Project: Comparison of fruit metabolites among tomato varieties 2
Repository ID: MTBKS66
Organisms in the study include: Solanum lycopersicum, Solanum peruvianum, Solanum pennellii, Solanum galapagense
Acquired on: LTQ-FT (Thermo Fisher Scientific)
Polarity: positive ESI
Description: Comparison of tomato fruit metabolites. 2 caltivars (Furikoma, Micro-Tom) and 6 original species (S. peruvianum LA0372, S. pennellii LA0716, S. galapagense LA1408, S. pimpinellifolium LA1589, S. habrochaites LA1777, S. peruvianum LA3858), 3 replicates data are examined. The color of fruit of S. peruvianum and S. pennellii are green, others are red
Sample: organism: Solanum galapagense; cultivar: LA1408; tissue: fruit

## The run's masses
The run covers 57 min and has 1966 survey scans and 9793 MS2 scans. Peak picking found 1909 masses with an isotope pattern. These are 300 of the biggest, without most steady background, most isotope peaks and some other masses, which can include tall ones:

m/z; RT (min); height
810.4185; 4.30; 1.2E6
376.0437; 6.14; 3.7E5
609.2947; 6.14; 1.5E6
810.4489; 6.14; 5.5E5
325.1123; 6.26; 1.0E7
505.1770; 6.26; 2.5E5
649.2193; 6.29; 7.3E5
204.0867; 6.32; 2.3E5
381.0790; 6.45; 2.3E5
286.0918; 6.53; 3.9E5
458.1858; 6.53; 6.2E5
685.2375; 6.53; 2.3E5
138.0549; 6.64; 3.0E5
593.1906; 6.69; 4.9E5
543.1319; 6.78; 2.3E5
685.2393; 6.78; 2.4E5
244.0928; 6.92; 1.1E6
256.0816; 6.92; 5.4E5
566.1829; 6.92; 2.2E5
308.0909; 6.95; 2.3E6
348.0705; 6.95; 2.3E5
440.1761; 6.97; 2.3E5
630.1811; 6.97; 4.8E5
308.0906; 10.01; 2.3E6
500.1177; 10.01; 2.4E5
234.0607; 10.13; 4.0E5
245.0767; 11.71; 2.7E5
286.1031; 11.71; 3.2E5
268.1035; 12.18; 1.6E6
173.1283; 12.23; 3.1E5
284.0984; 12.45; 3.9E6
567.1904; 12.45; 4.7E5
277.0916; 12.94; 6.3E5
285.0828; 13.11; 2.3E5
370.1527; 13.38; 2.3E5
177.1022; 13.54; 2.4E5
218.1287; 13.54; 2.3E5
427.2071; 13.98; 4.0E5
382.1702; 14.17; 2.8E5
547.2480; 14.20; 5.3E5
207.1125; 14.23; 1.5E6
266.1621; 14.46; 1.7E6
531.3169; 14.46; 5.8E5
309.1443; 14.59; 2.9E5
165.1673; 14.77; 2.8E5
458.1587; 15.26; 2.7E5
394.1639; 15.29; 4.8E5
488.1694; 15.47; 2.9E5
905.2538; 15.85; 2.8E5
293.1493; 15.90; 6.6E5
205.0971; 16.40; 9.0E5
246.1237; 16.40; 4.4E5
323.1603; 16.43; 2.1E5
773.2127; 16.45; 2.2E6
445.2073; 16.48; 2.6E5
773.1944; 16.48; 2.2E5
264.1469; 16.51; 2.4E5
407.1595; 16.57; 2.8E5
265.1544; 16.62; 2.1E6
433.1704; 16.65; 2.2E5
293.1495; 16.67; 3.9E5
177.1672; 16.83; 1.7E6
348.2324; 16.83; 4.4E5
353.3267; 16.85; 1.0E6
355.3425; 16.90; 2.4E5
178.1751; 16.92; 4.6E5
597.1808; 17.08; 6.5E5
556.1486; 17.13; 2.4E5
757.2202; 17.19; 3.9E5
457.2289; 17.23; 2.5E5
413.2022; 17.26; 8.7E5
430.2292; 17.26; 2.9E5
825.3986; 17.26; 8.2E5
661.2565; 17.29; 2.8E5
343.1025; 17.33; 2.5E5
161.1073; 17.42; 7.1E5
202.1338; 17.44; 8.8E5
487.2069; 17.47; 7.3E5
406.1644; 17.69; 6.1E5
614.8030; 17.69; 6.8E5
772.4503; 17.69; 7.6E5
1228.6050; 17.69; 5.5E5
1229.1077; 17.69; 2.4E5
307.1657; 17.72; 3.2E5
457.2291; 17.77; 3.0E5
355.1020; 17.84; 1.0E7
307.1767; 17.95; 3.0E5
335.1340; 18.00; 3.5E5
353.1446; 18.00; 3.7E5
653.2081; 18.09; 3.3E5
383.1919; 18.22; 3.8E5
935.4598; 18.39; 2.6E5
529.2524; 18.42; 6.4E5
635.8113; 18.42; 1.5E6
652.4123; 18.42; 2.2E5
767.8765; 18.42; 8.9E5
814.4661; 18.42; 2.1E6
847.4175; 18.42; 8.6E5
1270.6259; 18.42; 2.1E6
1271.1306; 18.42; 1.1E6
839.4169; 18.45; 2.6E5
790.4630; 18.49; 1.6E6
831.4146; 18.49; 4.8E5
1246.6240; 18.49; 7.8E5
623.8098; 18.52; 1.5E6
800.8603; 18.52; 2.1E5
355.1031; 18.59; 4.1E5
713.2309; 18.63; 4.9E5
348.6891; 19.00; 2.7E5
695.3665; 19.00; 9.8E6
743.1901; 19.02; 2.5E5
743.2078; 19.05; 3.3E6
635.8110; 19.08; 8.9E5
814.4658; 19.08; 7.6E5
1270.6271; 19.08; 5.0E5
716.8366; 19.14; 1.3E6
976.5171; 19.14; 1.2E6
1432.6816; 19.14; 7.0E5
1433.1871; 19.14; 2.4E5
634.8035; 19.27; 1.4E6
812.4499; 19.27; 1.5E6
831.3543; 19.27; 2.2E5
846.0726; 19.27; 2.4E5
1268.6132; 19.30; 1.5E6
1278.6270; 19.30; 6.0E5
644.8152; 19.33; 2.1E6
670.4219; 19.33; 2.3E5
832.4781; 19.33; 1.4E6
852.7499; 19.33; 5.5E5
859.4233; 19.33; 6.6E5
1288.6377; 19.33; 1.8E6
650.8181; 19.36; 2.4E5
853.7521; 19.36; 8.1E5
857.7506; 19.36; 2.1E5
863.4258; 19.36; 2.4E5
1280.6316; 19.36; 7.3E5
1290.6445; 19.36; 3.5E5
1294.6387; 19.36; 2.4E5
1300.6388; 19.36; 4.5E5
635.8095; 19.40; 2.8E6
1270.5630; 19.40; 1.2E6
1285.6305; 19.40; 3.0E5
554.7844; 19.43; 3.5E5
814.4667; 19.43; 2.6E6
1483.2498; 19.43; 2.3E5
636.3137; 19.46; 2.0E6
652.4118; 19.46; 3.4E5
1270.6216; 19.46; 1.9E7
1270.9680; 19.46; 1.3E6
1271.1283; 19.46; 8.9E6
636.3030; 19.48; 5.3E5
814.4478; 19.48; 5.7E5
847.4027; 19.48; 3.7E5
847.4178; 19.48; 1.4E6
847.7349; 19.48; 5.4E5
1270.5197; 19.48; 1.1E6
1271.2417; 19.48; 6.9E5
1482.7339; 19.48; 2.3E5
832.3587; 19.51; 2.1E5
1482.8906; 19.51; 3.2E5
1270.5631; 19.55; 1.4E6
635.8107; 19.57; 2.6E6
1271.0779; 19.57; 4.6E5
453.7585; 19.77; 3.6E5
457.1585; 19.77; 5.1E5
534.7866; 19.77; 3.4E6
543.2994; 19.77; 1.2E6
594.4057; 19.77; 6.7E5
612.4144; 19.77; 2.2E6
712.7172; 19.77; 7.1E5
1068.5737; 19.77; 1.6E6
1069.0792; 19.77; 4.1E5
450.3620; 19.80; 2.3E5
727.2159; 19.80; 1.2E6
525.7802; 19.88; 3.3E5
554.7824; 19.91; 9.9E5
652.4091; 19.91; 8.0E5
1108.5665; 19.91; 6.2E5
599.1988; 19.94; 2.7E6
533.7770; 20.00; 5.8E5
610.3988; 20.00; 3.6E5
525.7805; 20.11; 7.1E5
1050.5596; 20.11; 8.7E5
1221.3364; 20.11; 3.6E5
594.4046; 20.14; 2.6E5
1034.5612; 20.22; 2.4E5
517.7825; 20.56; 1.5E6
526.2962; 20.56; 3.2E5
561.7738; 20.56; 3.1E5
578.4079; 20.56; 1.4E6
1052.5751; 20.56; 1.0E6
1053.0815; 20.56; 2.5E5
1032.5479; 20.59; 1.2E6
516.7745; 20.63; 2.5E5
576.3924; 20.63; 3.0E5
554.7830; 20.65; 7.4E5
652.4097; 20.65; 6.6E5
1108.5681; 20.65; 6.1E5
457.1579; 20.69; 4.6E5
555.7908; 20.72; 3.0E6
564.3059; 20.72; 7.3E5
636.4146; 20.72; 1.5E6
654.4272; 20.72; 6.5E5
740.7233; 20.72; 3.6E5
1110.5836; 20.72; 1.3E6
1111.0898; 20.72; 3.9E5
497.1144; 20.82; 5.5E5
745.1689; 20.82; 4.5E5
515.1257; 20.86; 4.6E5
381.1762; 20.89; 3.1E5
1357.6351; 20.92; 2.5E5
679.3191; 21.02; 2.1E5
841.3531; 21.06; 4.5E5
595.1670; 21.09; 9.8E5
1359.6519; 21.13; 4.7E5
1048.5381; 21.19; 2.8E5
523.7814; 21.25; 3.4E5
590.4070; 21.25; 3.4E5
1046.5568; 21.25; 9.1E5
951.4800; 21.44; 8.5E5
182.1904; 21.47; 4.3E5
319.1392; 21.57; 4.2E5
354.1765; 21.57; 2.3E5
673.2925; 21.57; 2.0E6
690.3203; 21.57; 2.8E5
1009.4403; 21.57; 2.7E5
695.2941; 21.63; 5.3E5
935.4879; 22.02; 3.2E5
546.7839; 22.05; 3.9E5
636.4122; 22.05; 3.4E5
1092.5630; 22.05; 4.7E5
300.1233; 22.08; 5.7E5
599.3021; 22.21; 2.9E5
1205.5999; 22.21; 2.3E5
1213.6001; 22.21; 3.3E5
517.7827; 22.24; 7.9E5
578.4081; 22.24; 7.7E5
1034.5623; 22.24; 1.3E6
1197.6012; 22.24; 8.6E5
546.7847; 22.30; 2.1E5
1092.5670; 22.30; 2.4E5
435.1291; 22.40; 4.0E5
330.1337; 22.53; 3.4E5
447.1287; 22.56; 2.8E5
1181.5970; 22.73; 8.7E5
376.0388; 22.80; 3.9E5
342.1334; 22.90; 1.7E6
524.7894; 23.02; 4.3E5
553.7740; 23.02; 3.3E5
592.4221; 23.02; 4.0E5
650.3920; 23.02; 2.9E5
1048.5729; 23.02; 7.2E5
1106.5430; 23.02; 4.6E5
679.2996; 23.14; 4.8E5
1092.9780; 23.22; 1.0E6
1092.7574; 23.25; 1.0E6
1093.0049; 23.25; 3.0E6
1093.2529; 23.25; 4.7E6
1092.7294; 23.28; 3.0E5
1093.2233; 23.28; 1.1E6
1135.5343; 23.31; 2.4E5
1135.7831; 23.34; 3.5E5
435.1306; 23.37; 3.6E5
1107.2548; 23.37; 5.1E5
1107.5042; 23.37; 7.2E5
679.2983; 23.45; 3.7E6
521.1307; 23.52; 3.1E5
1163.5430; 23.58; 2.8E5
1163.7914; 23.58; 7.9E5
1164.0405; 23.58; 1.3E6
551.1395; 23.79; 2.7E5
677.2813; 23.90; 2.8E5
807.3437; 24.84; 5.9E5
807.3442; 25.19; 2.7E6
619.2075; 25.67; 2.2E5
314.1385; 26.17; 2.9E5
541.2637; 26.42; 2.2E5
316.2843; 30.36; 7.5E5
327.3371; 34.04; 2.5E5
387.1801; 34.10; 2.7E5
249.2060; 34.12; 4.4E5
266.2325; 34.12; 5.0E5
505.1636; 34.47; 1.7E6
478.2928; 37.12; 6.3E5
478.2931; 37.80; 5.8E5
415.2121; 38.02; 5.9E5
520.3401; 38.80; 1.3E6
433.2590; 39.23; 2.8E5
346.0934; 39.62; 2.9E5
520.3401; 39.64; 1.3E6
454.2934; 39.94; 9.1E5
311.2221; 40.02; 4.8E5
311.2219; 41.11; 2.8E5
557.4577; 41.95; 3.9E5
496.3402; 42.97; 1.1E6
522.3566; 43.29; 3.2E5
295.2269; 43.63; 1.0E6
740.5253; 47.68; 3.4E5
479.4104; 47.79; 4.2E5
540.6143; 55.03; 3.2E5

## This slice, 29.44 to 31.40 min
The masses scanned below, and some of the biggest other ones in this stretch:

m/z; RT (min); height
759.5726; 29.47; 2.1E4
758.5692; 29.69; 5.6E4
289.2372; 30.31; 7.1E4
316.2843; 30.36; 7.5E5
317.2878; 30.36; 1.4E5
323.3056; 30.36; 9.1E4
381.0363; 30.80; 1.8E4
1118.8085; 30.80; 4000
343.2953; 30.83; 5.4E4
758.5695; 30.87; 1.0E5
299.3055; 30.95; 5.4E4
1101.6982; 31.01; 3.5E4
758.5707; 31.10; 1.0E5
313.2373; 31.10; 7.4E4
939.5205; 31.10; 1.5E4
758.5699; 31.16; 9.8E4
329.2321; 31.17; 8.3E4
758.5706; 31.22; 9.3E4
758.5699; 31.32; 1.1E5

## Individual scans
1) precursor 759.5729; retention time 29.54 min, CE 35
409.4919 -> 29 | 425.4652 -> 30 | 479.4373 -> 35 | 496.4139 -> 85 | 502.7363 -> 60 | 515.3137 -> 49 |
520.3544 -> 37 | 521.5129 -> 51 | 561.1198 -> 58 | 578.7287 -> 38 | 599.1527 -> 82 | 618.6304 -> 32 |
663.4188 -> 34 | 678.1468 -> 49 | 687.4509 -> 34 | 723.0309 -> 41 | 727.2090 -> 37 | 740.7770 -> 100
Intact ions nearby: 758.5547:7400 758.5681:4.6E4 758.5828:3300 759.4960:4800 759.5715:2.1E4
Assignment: Best ion formula, uncertain: C42H81NO8P+. The selected precursor is its M+1 isotope peak.

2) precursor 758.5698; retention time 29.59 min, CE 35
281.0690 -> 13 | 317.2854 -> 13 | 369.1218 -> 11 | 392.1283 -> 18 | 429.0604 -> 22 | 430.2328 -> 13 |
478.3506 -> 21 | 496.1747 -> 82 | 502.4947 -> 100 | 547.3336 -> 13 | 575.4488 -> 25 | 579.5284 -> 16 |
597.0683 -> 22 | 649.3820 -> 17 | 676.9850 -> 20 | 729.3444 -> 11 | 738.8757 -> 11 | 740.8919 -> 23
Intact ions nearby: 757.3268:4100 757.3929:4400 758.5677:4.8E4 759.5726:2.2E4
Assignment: Best ion formula, uncertain: C42H81NO8P+. A better scan would help confirm this.

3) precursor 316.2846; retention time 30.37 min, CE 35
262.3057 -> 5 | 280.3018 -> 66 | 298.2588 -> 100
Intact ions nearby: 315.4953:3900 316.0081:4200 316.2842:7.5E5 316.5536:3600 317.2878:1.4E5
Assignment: Best ion formula, uncertain: C18H38NO3+. A better scan would help confirm this. Some main peaks are unassigned, so the spectrum may be mixed.

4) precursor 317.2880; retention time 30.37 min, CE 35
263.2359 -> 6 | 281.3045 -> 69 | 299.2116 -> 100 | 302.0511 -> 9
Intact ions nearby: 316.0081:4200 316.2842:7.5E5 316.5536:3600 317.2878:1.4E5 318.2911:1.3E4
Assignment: Best ion formula, uncertain: C18H38NO3+. The selected precursor is its M+1 isotope peak.

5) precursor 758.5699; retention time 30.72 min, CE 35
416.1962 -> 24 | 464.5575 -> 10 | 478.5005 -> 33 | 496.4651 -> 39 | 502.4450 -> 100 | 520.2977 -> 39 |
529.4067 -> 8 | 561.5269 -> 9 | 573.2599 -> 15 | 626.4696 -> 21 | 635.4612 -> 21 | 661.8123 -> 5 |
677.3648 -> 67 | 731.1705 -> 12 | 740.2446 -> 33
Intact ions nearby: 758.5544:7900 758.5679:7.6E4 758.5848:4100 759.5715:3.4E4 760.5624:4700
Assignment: Best ion formula, uncertain: C42H81NO8P+. A better scan would help confirm this.
Peak assignments: 478.5005 = C32H64NO+; 502.4450 = C29H60NO5+; 561.5269 = C37H69O3+; 635.4612 = C34H68O8P+

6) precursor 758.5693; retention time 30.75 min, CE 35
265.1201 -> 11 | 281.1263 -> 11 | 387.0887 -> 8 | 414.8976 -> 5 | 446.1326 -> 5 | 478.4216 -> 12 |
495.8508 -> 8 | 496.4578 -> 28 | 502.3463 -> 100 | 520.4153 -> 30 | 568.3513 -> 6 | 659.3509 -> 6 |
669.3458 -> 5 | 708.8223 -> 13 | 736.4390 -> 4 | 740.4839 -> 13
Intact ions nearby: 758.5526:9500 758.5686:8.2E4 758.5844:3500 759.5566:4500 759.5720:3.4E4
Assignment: Best ion formula, uncertain: C42H81NO8P+. A better scan would help confirm this.
Peak assignments: 502.3463 = C23H53NO8P+; 520.4153 = C28H59NO5P+

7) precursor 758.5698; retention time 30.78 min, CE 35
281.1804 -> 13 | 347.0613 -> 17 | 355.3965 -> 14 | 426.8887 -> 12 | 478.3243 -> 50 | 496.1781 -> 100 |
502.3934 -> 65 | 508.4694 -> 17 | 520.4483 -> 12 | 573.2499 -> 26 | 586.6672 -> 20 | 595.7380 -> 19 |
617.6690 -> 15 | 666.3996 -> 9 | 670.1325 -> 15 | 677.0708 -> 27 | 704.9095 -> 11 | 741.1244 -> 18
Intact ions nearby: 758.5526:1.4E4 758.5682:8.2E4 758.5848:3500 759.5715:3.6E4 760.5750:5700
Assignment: Best ion formula, uncertain: C42H81NO8P+. A better scan would help confirm this. Some main peaks are unassigned, so the spectrum may be mixed.

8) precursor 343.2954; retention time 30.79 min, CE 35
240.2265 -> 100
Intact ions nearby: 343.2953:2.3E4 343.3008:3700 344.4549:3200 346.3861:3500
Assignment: Ion formula C19H39N2O3+; adduct and structure open. A better scan would help confirm this. Some main peaks are unassigned, so the spectrum may be mixed.

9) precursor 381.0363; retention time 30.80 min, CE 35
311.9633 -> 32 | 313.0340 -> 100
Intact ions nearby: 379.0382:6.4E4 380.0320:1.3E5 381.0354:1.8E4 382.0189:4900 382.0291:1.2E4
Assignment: Likely inorganic or metal-containing ion. A better scan would help confirm this.

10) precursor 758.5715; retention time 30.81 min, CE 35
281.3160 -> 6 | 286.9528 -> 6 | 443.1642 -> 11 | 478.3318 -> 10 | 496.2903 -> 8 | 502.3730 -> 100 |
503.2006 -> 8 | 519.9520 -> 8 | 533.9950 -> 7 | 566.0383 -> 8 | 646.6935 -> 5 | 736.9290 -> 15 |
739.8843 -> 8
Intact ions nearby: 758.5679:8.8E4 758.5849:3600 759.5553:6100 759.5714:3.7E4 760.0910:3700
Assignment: Best ion formula, uncertain: C42H81NO8P+. A better scan would help confirm this.

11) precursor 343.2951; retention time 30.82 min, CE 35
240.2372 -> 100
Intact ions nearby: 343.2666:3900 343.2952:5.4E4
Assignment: Ion formula C19H39N2O3+; adduct and structure open. A better scan would help confirm this. Some main peaks are unassigned, so the spectrum may be mixed.

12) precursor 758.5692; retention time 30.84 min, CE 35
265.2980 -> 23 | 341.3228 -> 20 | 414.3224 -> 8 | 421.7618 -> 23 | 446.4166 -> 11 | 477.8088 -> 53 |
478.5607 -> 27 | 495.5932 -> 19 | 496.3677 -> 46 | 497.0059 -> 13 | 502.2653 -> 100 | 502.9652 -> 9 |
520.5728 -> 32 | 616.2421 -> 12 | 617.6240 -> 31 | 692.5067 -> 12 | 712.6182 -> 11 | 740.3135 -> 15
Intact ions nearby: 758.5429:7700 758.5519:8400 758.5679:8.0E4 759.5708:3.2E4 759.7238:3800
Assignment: Best ion formula, uncertain: C42H81NO8P+. A better scan would help confirm this.

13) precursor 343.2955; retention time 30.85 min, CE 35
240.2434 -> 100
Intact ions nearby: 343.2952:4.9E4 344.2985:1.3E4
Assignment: Ion formula C19H39N2O3+; adduct and structure open. A better scan would help confirm this.

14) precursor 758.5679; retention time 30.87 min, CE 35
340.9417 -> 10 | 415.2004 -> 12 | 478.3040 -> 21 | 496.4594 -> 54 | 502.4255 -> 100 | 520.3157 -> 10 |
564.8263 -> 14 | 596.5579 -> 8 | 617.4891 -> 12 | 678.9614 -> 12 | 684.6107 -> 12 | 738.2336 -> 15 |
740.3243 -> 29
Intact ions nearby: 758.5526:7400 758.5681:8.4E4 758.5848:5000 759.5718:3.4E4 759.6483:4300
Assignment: Tentatively the lipid PC 34:2 (C42H80NO8P, [M+H]+). A better scan would help confirm this.
Peak assignments: 415.2004 = C24H32O4P+; 502.4255 = C32H56NO3+; 617.4891 = C35H70O6P+

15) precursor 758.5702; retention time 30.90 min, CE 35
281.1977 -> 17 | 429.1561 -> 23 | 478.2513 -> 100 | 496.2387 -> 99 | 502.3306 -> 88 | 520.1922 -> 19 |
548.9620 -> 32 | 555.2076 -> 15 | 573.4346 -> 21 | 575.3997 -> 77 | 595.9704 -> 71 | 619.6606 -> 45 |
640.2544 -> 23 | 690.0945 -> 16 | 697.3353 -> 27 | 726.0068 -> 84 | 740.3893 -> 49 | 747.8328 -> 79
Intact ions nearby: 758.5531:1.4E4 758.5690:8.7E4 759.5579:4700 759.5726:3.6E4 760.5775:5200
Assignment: Best ion formula, uncertain: C42H81NO8P+. A better scan would help confirm this. Some main peaks are unassigned, so the spectrum may be mixed.

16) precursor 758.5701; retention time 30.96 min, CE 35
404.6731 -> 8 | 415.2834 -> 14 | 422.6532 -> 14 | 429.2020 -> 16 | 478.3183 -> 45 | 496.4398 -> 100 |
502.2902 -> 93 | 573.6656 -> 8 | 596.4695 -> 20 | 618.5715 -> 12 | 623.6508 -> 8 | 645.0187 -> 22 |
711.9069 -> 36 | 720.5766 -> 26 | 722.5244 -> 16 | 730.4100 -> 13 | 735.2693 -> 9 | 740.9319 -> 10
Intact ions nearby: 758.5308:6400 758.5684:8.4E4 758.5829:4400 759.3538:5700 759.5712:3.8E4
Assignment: Best ion formula, uncertain: C42H81NO8P+.
Peak assignments: 502.2902 = C25H45NO7P+; 596.4695 = C31H67NO7P+

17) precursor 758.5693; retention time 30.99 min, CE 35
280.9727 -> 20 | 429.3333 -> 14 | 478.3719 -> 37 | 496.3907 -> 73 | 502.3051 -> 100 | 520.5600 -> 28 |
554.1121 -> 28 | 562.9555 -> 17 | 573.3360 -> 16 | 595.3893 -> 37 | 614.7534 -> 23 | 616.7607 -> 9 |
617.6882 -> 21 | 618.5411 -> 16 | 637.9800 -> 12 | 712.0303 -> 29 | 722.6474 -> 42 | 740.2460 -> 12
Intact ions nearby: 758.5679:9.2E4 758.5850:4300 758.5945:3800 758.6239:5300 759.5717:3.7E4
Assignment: Tentatively the lipid PC 34:2 (C42H80NO8P, [M+H]+).

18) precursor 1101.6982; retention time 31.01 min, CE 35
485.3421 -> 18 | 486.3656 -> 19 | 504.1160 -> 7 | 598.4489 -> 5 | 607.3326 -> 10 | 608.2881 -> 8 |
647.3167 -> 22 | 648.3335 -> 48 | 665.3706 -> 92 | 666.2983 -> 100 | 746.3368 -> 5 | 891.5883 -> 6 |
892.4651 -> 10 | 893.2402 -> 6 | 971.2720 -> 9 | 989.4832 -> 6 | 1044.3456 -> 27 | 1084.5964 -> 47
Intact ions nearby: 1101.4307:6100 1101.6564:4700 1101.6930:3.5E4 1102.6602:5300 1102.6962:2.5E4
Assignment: [M+H]+ of C60H92N8O11; a weak lead is Aureobasidin A, CCC(C)C1NC(=O)C2CCCN2C(=O)C(Cc2ccccc2)N(C)C(=O)C(Cc2ccccc2)NC(=O)C(C(C)C)N(C)C(=O)C(C(C)CC)OC(=O)C(C(C)(C)O)N(C)C(=O)C(CC(C)C)NC(=O)C(C(C)C)N(C)C1=O or something close to it.
Peak assignments: 666.2983 = C35H44N3O10+; 746.3368 = C39H48N5O10+

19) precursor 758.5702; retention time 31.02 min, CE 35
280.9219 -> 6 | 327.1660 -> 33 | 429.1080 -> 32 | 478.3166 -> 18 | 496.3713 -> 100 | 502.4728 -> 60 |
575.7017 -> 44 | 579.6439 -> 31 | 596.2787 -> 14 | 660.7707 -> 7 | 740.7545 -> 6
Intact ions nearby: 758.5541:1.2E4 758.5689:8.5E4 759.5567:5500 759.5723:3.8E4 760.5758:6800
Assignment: Best ion formula, uncertain: C42H81NO8P+. A better scan would help confirm this.

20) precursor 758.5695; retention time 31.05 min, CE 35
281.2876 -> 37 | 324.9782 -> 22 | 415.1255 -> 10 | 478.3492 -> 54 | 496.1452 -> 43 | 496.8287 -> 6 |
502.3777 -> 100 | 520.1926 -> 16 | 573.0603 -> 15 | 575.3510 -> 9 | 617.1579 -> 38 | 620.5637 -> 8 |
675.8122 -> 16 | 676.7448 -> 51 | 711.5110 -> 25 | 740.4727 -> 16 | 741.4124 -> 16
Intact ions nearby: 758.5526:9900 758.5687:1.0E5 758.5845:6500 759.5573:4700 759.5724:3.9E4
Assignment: Best ion formula, uncertain: C42H81NO8P+. Some main peaks are unassigned, so the spectrum may be mixed.

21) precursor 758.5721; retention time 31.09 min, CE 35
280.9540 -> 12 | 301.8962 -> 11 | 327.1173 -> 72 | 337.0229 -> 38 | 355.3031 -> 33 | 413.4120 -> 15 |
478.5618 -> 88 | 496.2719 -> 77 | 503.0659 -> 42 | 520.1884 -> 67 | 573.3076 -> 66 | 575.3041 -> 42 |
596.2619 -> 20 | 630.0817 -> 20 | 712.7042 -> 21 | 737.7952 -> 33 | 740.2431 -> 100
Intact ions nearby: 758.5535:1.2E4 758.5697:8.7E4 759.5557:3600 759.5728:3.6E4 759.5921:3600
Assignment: Best ion formula, uncertain: C42H81NO8P+. A better scan would help confirm this. Some main peaks are unassigned, so the spectrum may be mixed.

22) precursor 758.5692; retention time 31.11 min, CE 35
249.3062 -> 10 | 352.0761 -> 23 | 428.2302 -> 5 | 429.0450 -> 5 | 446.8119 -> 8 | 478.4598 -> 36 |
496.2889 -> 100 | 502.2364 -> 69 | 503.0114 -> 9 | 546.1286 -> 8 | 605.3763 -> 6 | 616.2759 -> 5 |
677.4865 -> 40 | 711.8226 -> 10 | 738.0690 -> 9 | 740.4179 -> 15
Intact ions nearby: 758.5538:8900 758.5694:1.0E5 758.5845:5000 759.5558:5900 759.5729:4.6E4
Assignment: Best ion formula, uncertain: C42H81NO8P+. A better scan would help confirm this. Some main peaks are unassigned, so the spectrum may be mixed.

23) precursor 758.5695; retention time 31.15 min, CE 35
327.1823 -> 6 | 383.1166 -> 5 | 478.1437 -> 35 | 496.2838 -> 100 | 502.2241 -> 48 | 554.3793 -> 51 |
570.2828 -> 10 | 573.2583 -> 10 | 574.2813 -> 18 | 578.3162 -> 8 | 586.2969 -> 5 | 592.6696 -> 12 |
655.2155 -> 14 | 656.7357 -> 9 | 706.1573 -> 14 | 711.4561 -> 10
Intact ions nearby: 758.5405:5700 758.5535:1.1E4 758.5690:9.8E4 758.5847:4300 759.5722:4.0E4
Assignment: Best ion formula, uncertain: C42H81NO8P+. Some main peaks are unassigned, so the spectrum may be mixed.

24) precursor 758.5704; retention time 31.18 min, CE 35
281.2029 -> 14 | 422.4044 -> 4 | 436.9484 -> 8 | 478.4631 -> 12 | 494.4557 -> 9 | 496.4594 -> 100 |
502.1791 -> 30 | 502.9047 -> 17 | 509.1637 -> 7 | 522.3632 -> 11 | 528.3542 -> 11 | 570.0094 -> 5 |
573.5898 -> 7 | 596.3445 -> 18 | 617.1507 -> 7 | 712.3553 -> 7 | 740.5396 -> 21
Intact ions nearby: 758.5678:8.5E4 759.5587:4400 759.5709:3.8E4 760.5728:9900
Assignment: Best ion formula, uncertain: C42H81NO8P+. A better scan would help confirm this.
Peak assignments: 478.4631 = C31H60NO2+; 494.4557 = C31H60NO3+

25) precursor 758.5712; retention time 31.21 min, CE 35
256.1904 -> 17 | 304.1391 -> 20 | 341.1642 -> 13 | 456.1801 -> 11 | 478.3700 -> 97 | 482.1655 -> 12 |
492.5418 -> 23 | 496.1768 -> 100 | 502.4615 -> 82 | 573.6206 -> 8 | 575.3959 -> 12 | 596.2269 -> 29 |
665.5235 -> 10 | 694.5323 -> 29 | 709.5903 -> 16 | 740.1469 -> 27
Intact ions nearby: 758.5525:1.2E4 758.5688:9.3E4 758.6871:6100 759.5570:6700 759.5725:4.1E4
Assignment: Best ion formula, uncertain: C42H81NO8P+. A better scan would help confirm this.

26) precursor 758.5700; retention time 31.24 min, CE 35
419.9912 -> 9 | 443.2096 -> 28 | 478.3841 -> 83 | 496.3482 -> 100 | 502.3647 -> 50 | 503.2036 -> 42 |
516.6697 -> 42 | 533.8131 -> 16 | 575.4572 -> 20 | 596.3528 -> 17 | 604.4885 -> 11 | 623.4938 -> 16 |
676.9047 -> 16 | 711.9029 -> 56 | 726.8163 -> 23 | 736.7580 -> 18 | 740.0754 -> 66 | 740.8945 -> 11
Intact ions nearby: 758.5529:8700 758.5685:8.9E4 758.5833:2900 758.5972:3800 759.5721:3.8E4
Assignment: Best ion formula, uncertain: C42H81NO8P+. A better scan would help confirm this. Some main peaks are unassigned, so the spectrum may be mixed.

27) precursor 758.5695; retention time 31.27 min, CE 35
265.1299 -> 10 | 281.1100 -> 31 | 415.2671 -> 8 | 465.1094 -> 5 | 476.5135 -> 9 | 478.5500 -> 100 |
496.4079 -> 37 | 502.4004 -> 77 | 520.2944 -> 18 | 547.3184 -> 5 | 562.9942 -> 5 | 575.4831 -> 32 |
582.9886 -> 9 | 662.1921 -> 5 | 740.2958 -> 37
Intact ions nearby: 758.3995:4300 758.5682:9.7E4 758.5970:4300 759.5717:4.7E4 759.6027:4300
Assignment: C42H81NO8P+; most likely C42H80NO8P as [M+H]+. No structure assigned. A better scan would help confirm this.
Peak assignments: 496.4079 = C26H59NO5P+; 502.4004 = C28H57NO4P+

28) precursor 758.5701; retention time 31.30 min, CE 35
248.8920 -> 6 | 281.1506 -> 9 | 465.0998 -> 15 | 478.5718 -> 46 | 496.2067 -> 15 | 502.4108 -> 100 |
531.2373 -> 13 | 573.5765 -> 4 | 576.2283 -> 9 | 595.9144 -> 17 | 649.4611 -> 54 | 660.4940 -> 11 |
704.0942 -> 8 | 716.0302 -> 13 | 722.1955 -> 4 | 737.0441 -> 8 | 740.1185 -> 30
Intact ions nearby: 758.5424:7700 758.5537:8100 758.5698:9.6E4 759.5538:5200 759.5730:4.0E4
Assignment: Best ion formula, uncertain: C42H81NO8P+. A better scan would help confirm this. Some main peaks are unassigned, so the spectrum may be mixed.

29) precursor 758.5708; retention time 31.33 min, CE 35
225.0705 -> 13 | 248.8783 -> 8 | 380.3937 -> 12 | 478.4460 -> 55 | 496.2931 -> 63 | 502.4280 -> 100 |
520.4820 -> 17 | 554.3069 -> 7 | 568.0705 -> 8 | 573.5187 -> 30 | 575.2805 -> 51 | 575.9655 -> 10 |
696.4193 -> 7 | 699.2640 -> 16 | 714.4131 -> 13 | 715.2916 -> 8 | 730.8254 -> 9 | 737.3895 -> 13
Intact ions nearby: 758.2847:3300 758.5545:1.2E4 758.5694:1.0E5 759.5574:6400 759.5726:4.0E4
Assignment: Best ion formula, uncertain: C42H81NO8P+. A better scan would help confirm this.

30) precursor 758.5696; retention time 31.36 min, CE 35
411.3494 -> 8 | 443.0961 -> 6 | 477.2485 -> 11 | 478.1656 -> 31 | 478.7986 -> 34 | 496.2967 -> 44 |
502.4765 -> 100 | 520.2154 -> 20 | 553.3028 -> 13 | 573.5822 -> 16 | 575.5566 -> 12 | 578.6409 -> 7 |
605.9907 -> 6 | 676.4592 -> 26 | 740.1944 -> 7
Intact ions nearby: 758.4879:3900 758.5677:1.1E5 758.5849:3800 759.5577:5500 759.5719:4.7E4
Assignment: Best ion formula, uncertain: C42H81NO8P+. Some main peaks are unassigned, so the spectrum may be mixed.

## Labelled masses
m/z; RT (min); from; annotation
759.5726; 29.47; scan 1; perhaps an isotope peak of C42H81NO8P+
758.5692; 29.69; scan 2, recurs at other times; tentatively C42H81NO8P+ (perhaps background, or a peak's tail)
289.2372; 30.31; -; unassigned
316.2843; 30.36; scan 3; tentatively C18H38NO3+ (the spectrum may be mixed)
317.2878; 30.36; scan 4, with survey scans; probably an isotope peak of 316.2843
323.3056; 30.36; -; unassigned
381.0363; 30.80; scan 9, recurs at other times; probably an inorganic or metal-containing ion (perhaps background, or a peak's tail)
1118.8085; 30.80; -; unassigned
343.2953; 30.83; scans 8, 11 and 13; probably C19H39N2O3+ (the spectrum may be mixed)
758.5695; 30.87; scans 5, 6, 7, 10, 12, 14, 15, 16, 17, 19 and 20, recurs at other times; tentatively PC 34:2, C42H80NO8P [M+H]+ (perhaps background, or a peak's tail)
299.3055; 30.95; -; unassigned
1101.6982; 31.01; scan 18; tentatively Aureobasidin A or an isomer, C60H92N8O11 [M+H]+
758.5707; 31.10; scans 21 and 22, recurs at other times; tentatively C42H81NO8P+ (the spectrum may be mixed) (perhaps background, or a peak's tail)
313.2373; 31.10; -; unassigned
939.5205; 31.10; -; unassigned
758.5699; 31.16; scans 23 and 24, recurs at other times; tentatively C42H81NO8P+ (the spectrum may be mixed) (perhaps background, or a peak's tail)
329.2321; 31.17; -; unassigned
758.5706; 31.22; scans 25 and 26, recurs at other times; tentatively C42H81NO8P+ (perhaps background, or a peak's tail)
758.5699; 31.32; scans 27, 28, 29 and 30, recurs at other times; probably C42H80NO8P [M+H]+ (perhaps background, or a peak's tail)